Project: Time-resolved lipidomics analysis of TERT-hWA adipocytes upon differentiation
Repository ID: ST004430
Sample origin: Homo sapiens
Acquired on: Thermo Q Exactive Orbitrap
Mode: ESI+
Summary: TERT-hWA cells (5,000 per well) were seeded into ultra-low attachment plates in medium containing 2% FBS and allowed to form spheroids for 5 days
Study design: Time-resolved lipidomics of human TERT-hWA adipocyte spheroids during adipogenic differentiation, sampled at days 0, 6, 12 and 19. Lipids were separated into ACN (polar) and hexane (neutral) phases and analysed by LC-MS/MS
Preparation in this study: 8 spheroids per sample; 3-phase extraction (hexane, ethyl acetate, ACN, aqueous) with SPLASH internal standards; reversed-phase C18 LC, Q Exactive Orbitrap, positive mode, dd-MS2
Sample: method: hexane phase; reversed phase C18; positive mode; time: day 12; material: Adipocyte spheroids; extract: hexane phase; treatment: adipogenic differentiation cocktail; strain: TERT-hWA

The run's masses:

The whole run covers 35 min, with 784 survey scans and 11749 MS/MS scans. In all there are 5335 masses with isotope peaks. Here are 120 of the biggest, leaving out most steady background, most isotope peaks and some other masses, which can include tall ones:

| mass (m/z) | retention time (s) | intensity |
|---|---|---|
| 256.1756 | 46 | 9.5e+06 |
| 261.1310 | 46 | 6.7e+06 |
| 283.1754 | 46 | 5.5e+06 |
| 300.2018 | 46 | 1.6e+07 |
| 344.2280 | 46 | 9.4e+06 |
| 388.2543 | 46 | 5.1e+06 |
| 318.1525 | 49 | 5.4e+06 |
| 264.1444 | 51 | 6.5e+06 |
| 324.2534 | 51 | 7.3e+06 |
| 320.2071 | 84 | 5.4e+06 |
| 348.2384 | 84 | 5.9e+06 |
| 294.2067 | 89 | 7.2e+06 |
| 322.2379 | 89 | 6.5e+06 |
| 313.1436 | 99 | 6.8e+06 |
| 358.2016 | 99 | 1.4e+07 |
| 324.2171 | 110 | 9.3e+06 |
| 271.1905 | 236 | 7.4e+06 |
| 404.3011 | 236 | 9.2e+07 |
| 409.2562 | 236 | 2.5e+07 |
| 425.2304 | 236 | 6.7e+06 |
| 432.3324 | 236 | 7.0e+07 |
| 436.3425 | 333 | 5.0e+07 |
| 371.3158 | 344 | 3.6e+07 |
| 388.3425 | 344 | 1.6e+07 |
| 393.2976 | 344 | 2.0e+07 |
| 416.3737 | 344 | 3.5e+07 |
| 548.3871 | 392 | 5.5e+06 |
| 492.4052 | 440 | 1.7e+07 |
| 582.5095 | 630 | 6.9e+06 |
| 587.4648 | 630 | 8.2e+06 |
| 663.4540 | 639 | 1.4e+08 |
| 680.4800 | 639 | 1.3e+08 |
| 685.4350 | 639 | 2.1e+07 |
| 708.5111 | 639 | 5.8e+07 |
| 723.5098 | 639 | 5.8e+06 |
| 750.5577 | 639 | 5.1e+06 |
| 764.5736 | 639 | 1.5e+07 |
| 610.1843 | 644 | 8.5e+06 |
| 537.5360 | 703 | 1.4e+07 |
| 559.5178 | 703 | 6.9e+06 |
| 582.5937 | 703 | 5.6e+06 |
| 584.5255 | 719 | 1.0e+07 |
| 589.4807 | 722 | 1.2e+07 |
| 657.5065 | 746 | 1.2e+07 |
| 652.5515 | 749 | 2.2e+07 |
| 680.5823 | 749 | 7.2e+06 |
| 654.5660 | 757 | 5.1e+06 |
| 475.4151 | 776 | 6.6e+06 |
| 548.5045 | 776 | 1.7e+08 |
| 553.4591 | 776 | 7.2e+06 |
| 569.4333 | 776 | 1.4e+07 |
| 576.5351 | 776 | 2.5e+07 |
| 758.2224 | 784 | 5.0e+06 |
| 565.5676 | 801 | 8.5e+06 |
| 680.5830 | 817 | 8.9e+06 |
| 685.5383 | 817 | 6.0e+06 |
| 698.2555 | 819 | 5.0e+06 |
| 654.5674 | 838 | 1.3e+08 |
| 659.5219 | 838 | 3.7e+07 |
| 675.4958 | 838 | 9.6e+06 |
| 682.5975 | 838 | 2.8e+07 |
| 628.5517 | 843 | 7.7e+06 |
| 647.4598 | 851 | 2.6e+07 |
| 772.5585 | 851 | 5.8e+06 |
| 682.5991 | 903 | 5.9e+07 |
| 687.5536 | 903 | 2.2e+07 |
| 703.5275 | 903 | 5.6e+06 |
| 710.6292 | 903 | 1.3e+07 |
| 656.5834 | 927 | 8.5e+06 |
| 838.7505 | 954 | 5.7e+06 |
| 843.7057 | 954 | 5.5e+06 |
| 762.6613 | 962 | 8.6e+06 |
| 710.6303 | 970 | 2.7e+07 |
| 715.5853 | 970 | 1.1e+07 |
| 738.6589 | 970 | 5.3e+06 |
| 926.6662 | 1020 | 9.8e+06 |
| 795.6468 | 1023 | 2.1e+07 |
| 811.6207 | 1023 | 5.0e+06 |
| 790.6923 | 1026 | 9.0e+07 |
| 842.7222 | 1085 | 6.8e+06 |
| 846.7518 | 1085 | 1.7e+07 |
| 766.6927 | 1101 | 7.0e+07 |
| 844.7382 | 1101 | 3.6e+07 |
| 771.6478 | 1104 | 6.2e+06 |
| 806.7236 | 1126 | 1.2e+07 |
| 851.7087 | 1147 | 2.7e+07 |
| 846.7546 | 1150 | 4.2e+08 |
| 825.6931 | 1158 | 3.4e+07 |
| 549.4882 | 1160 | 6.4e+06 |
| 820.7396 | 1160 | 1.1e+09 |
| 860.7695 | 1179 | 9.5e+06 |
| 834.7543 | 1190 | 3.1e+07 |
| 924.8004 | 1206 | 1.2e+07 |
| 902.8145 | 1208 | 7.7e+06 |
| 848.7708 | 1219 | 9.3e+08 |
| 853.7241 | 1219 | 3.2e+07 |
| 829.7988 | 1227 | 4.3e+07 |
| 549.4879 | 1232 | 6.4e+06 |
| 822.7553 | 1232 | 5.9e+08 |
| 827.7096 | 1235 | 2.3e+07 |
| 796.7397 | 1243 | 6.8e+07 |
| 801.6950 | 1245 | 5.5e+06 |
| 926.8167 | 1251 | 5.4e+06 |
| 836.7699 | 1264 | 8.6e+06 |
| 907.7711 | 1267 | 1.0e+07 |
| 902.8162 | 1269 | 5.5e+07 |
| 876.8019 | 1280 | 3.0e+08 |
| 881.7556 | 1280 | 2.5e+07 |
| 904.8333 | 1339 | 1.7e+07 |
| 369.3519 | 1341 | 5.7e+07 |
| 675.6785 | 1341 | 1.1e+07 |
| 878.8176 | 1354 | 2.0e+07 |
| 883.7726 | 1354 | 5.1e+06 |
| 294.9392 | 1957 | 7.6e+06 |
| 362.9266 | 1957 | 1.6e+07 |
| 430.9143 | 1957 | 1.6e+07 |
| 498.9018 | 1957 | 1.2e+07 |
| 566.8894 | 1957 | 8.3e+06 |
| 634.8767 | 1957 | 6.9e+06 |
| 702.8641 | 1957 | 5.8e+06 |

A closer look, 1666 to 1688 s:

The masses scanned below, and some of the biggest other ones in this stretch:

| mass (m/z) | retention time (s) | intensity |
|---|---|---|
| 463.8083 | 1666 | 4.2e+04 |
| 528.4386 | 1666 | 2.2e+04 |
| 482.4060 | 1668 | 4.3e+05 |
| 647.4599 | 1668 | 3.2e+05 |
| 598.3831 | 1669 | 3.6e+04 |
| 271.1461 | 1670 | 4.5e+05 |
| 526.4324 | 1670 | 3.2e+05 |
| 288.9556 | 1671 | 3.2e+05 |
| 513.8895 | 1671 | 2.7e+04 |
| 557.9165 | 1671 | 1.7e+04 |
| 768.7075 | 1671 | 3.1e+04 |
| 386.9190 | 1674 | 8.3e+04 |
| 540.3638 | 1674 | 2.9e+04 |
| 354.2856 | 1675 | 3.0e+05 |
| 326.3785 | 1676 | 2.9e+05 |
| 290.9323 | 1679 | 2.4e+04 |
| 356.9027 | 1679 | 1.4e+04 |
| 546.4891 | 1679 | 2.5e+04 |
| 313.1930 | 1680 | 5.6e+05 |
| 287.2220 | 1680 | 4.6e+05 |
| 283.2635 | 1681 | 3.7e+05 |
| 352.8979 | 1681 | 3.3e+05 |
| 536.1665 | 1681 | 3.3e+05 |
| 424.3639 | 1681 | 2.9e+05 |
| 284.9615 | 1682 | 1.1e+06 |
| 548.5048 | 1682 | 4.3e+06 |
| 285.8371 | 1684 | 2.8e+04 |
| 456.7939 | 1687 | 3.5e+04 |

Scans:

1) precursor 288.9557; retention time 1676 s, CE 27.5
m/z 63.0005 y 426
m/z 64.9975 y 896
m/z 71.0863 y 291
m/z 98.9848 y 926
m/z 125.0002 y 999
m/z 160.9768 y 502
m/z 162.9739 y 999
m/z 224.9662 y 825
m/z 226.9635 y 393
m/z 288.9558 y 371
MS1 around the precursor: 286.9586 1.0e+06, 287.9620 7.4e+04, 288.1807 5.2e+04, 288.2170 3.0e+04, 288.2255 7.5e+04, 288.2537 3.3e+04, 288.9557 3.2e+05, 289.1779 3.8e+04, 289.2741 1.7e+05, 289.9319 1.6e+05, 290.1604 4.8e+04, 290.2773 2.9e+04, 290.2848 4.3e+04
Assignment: Fragments with one fitting formula: 71.0863 C5H11+.

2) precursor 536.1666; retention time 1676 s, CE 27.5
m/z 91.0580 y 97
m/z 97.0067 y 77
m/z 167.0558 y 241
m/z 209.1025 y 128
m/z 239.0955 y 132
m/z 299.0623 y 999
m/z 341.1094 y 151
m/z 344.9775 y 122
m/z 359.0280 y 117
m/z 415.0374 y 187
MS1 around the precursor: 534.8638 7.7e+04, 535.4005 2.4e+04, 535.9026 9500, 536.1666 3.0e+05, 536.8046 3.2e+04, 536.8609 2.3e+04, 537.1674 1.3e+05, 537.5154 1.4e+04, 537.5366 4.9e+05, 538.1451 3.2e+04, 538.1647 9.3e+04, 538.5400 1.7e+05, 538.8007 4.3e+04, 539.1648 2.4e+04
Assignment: Likely siloxane background ion. Estimated probability 0.95.

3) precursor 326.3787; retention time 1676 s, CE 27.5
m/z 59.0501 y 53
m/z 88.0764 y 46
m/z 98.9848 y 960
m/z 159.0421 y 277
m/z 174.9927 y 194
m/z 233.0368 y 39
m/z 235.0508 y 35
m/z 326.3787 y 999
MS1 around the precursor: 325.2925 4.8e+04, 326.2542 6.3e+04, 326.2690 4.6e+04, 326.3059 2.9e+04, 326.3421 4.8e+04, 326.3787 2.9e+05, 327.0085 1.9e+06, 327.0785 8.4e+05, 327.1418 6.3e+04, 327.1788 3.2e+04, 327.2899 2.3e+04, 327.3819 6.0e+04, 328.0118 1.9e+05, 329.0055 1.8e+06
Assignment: Ion formula probably C22H48N+. Much of the strong signal is not assigned to this ion.

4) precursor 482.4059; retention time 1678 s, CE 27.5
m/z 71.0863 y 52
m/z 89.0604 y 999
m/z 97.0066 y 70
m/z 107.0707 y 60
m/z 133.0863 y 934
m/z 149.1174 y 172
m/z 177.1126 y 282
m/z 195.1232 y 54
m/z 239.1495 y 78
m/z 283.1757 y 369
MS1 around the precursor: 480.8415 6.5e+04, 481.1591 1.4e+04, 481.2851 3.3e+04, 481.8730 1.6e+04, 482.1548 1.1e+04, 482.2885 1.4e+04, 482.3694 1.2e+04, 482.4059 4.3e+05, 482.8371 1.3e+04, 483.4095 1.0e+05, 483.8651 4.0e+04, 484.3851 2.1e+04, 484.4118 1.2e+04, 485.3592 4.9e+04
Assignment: Ion C25H56NO7+, likely [M+NH4]+ of C25H52O7; structure open. Estimated probability 0.90. Likely class: Organooxygen compounds.
Peak formulas, by exact mass: 71.0863: C5H11+; 107.0707: C4H11O3+; 149.1174: C7H17O3+; 195.1232: C8H19O5+; 239.1495: C10H23O6+; 283.1757: C12H27O7+ loss of C13H29N
Candidates for C25H52O7 [M+NH4]+, with the chance of each: CCCCCCCCCCCCCOCCOCCOCCOCCOCCOCCO, p=0.27; CCCCCCCCCCCC(C)OCCOCCOCCOCCOCCOCCO (in silico), p=0.08; not listed, p=0.65

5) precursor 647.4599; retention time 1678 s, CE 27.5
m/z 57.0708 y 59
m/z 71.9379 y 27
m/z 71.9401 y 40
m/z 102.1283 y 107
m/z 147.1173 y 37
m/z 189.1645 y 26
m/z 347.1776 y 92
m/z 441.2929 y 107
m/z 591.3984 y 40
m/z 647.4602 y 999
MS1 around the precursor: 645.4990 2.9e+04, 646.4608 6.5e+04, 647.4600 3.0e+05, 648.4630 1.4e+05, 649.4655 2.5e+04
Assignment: [M+H]+ of C42H63O3P; a weak lead is Irgafos 168, CC(C)(C)c1ccc(OP(Oc2ccc(C(C)(C)C)cc2C(C)(C)C)Oc2ccc(C(C)(C)C)cc2C(C)(C)C)c(C(C)(C)C)c1 or something close to it. Estimated probability 0.54. Likely class: Benzene and substituted derivatives.
Peak formulas, by exact mass: 57.0708: C4H9+; 147.1173: C11H15+; 189.1645: C14H21+; 347.1776: C20H28O3P+; 591.3984: C38H56O3P+ loss of C4H8; 647.4602: C42H64O3P+ precursor
Candidates for C42H63O3P [M+H]+, with the chance of each: Irgafos 168, CC(C)(C)c1ccc(OP(Oc2ccc(C(C)(C)C)cc2C(C)(C)C)Oc2ccc(C(C)(C)C)cc2C(C)(C)C)c(C(C)(C)C)c1, p=0.44; tris(3,5-ditert-butylphenyl) phosphite, CC(C)(C)c1cc(OP(Oc2cc(C(C)(C)C)cc(C(C)(C)C)c2)Oc2cc(C(C)(C)C)cc(C(C)(C)C)c2)cc(C(C)(C)C)c1, p=0.04; not listed, p=0.52

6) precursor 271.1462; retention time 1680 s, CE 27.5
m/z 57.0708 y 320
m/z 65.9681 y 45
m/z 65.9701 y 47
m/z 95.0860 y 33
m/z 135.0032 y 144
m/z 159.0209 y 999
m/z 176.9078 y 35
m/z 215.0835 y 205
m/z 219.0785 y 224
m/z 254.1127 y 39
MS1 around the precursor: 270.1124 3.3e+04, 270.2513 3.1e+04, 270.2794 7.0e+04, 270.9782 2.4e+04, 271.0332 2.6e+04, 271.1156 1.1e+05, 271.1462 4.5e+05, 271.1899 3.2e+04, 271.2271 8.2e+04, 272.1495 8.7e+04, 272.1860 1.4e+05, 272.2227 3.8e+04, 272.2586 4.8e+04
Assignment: Ion C14H24O3P+, likely [M+H]+ of C14H23O3P; structure open. A better scan would help confirm this. Estimated probability 0.80.
Peak formulas, by exact mass: 57.0708: C4H9+; 159.0209: C6H8O3P+ loss of C8H16; 215.0835: C10H16O3P+ loss of C4H8
Candidates for C14H23O3P [M+H]+, with the chance of each: (2,4-ditert-butylphenyl) dihydrogen phosphite, CC(C)(C)c1ccc(OP(O)O)c(C(C)(C)C)c1, p=0.26; not listed, p=0.74

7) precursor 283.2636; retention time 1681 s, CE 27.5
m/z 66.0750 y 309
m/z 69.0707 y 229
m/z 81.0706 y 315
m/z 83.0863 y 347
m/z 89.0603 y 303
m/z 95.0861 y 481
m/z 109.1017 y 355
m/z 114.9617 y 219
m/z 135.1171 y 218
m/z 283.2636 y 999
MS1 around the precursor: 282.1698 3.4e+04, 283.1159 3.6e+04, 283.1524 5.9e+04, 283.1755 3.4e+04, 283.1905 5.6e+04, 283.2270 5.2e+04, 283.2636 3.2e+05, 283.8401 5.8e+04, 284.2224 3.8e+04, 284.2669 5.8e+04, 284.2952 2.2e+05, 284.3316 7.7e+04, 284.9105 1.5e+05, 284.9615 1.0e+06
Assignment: Ion C18H35O2+, likely [M+H]+ of C18H34O2; structure open. Estimated probability 0.78.
Peak formulas, by exact mass: 69.0707: C5H9+; 81.0706: C6H9+; 83.0863: C6H11+; 95.0861: C7H11+ loss of C11H24O2; 109.1017: C8H13+ loss of C10H22O2; 135.1171: C10H15+; 283.2636: C18H35O2+ precursor

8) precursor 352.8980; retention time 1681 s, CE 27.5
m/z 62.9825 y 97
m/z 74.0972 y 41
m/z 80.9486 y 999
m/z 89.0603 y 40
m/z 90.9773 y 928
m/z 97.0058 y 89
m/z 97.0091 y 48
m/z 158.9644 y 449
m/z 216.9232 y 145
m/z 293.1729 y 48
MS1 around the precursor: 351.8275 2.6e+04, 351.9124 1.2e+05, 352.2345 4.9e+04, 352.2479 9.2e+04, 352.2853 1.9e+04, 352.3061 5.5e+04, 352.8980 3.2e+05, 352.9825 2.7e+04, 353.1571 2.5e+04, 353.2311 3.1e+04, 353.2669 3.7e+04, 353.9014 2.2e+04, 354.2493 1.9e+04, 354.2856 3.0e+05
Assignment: Likely inorganic or metal-containing ion. Estimated probability 0.80.

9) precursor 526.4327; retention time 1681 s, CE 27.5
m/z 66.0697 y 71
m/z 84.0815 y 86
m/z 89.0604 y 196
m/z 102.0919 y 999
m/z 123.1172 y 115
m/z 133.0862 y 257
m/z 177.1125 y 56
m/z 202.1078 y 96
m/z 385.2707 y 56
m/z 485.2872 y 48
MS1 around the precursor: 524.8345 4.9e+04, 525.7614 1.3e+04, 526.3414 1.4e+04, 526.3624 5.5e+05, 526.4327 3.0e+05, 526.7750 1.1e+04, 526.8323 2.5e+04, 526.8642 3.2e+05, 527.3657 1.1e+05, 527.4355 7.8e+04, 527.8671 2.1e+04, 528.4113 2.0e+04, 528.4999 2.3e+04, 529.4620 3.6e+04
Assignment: The ion is C27H60NO8+. Estimated probability 0.90. Likely class: Organooxygen compounds. A better scan would help confirm this. The spectrum may be mixed.
Peak formulas, by exact mass: 123.1172: C9H15+; 202.1078: C9H16NO4+

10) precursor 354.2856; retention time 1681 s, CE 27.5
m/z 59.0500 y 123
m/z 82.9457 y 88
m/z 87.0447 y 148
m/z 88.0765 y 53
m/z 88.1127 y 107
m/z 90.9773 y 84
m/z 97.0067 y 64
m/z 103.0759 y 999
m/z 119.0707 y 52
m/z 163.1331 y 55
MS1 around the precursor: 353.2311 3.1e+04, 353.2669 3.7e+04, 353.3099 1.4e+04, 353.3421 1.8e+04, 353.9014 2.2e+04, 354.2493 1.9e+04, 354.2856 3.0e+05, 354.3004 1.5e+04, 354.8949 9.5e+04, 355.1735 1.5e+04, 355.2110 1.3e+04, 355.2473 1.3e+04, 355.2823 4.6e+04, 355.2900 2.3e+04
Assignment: [M+NH4]+ of C17H36O6; best candidate, uncertain: CCCCOCCOCCOCOCCOCCOCCCC. Estimated probability 0.60.
Peak formulas, by exact mass: 59.0500: C3H7O+; 87.0447: C4H7O2+; 103.0759: C5H11O2+; 119.0707: C5H11O3+; 163.1331: C8H19O3+ loss of C9H21NO3
Candidates for C17H36O6 [M+NH4]+, with the chance of each: CCCCOCCOCCOCOCCOCCOCCCC, p=0.60; not listed, p=0.40

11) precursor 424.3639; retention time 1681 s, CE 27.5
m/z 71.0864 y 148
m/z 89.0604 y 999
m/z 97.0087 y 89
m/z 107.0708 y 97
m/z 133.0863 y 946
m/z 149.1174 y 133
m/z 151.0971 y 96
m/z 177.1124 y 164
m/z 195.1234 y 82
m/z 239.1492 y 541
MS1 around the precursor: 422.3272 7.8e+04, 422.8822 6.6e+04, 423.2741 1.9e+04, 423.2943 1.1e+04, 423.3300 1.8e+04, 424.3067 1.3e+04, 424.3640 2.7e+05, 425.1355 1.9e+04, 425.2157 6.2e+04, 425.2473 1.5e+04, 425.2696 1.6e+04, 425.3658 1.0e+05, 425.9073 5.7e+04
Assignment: Likely Laureth-5, CCCCCCCCCCCCOCCOCCOCCOCCOCCO or a close isomer (C22H46O6, [M+NH4]+). Estimated probability 0.75.
Peak formulas, by exact mass: 71.0864: C5H11+; 107.0708: C4H11O3+; 149.1174: C7H17O3+; 151.0971: C6H15O4+; 195.1234: C8H19O5+; 239.1492: C10H23O6+ loss of C12H27N
Candidates for C22H46O6 [M+NH4]+, with the chance of each: Laureth-5, CCCCCCCCCCCCOCCOCCOCCOCCOCCO, p=0.47; CCCCCCCCCCC(C)OCCOCCOCCOCCOCCO, p=0.17; CCCCCCCCCC(CC)OCCOCCOCCOCCOCCO, p=0.09; CCCCCCCC(CCCC)OCCOCCOCCOCCOCCO, p=0.04; not listed, p=0.23

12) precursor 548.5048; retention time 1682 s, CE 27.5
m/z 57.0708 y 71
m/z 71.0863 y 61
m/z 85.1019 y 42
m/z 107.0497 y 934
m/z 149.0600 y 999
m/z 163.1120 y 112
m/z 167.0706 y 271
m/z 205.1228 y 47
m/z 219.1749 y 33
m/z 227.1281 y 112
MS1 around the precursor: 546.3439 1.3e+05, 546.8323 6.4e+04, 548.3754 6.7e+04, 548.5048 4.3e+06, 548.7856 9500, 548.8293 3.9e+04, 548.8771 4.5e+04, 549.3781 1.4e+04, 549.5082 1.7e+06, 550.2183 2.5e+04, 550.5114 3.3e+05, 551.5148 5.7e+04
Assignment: Likely Irganox 1076, CCCCCCCCCCCCCCCCCCOC(=O)CCc1cc(C(C)(C)C)c(O)c(C(C)(C)C)c1 or a close isomer (C35H62O3, [M+NH4]+). Estimated probability 0.83.
Peak formulas, by exact mass: 57.0708: C4H9+; 71.0863: C5H11+; 85.1019: C6H13+; 107.0497: C7H7O+; 149.0600: C9H9O2+; 163.1120: C11H15O+; 167.0706: C9H11O3+; 205.1228: C13H17O2+

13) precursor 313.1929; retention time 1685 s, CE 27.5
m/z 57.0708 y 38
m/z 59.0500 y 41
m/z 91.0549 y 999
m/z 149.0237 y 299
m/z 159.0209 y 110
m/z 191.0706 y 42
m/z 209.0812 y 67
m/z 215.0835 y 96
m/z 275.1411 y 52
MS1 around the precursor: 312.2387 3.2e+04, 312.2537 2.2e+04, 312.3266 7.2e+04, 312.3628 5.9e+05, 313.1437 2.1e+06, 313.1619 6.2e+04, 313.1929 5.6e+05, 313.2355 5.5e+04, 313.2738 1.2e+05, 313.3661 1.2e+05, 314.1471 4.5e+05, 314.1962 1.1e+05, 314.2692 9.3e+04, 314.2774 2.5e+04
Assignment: Fragments with one fitting formula: 91.0549 C7H7+. Formula candidates: C17H30O3P+ 0.37. The spectrum may be mixed.

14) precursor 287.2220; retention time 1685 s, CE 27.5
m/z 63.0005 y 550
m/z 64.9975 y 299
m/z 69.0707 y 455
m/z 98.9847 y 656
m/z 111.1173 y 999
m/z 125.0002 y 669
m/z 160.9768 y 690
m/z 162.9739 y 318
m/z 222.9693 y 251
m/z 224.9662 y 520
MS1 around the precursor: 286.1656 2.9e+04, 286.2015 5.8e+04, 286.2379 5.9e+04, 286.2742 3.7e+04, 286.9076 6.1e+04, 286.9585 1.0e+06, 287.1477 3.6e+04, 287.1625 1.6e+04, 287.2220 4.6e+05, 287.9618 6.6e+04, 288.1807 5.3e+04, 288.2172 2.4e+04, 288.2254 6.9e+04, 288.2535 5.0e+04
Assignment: Ion C16H31O4+, likely [M+H]+ of C16H30O4; structure open. Much of the strong signal is not assigned to this ion. The spectrum may be mixed.

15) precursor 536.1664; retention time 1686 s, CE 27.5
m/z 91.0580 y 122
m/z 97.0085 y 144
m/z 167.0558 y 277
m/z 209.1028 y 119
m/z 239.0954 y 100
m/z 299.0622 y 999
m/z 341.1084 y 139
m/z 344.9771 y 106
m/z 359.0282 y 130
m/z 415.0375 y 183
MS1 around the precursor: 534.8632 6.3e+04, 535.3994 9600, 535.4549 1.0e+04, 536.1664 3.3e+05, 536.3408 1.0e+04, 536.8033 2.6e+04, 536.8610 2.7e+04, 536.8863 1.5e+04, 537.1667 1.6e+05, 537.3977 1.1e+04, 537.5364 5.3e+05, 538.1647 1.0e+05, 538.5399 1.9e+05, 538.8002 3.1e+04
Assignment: Likely siloxane background ion. Estimated probability 0.95.

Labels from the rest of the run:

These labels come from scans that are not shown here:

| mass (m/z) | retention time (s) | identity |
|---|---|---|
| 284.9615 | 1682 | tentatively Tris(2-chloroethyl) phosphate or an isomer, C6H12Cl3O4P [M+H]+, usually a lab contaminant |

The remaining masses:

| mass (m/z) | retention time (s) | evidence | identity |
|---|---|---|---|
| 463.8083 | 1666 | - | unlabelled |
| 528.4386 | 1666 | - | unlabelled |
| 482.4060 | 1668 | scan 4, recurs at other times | probably C25H52O7 [M+NH4]+ (perhaps background, or a peak's tail) |
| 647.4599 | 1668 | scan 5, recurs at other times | tentatively Irgafos 168 or an isomer, C42H63O3P [M+H]+, usually a lab contaminant (perhaps background, or a peak's tail) |
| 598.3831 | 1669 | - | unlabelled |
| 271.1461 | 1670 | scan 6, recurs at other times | probably C14H23O3P [M+H]+ (perhaps background, or a peak's tail) |
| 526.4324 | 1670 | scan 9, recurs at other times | probably C27H60NO8+ (the spectrum may be mixed) (perhaps background, or a peak's tail) |
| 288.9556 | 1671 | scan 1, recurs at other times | unlabelled (perhaps background, or a peak's tail) |
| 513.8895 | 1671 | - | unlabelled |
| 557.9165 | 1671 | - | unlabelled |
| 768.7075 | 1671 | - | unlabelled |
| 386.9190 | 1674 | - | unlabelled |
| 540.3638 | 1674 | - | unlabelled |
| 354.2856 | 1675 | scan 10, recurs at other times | tentatively CCCCOCCOCCOCOCCOCCOCCCC, C17H36O6 [M+NH4]+, usually a lab contaminant (perhaps background, or a peak's tail) |
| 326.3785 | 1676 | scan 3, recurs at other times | tentatively C22H48N+ (the spectrum may be mixed) (perhaps background, or a peak's tail) |
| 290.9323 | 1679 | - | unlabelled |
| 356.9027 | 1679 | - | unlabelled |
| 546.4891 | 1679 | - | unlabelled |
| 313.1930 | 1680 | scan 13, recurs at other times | unlabelled (perhaps background, or a peak's tail) |
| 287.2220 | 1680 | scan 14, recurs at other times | probably C16H30O4 [M+H]+ (the spectrum may be mixed) (perhaps background, or a peak's tail) |
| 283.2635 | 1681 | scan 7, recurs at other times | probably C18H34O2 [M+H]+ (perhaps background, or a peak's tail) |
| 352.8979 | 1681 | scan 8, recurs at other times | probably an inorganic or metal-containing ion (perhaps background, or a peak's tail) |
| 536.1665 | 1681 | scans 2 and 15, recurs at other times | probably a siloxane background ion (perhaps background, or a peak's tail) |
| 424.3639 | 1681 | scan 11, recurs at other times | likely Laureth-5 or an isomer, C22H46O6 [M+NH4]+, usually a lab contaminant (perhaps background, or a peak's tail) |
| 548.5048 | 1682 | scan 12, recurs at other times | likely Irganox 1076 or an isomer, C35H62O3 [M+NH4]+, usually a lab contaminant (perhaps background, or a peak's tail) |
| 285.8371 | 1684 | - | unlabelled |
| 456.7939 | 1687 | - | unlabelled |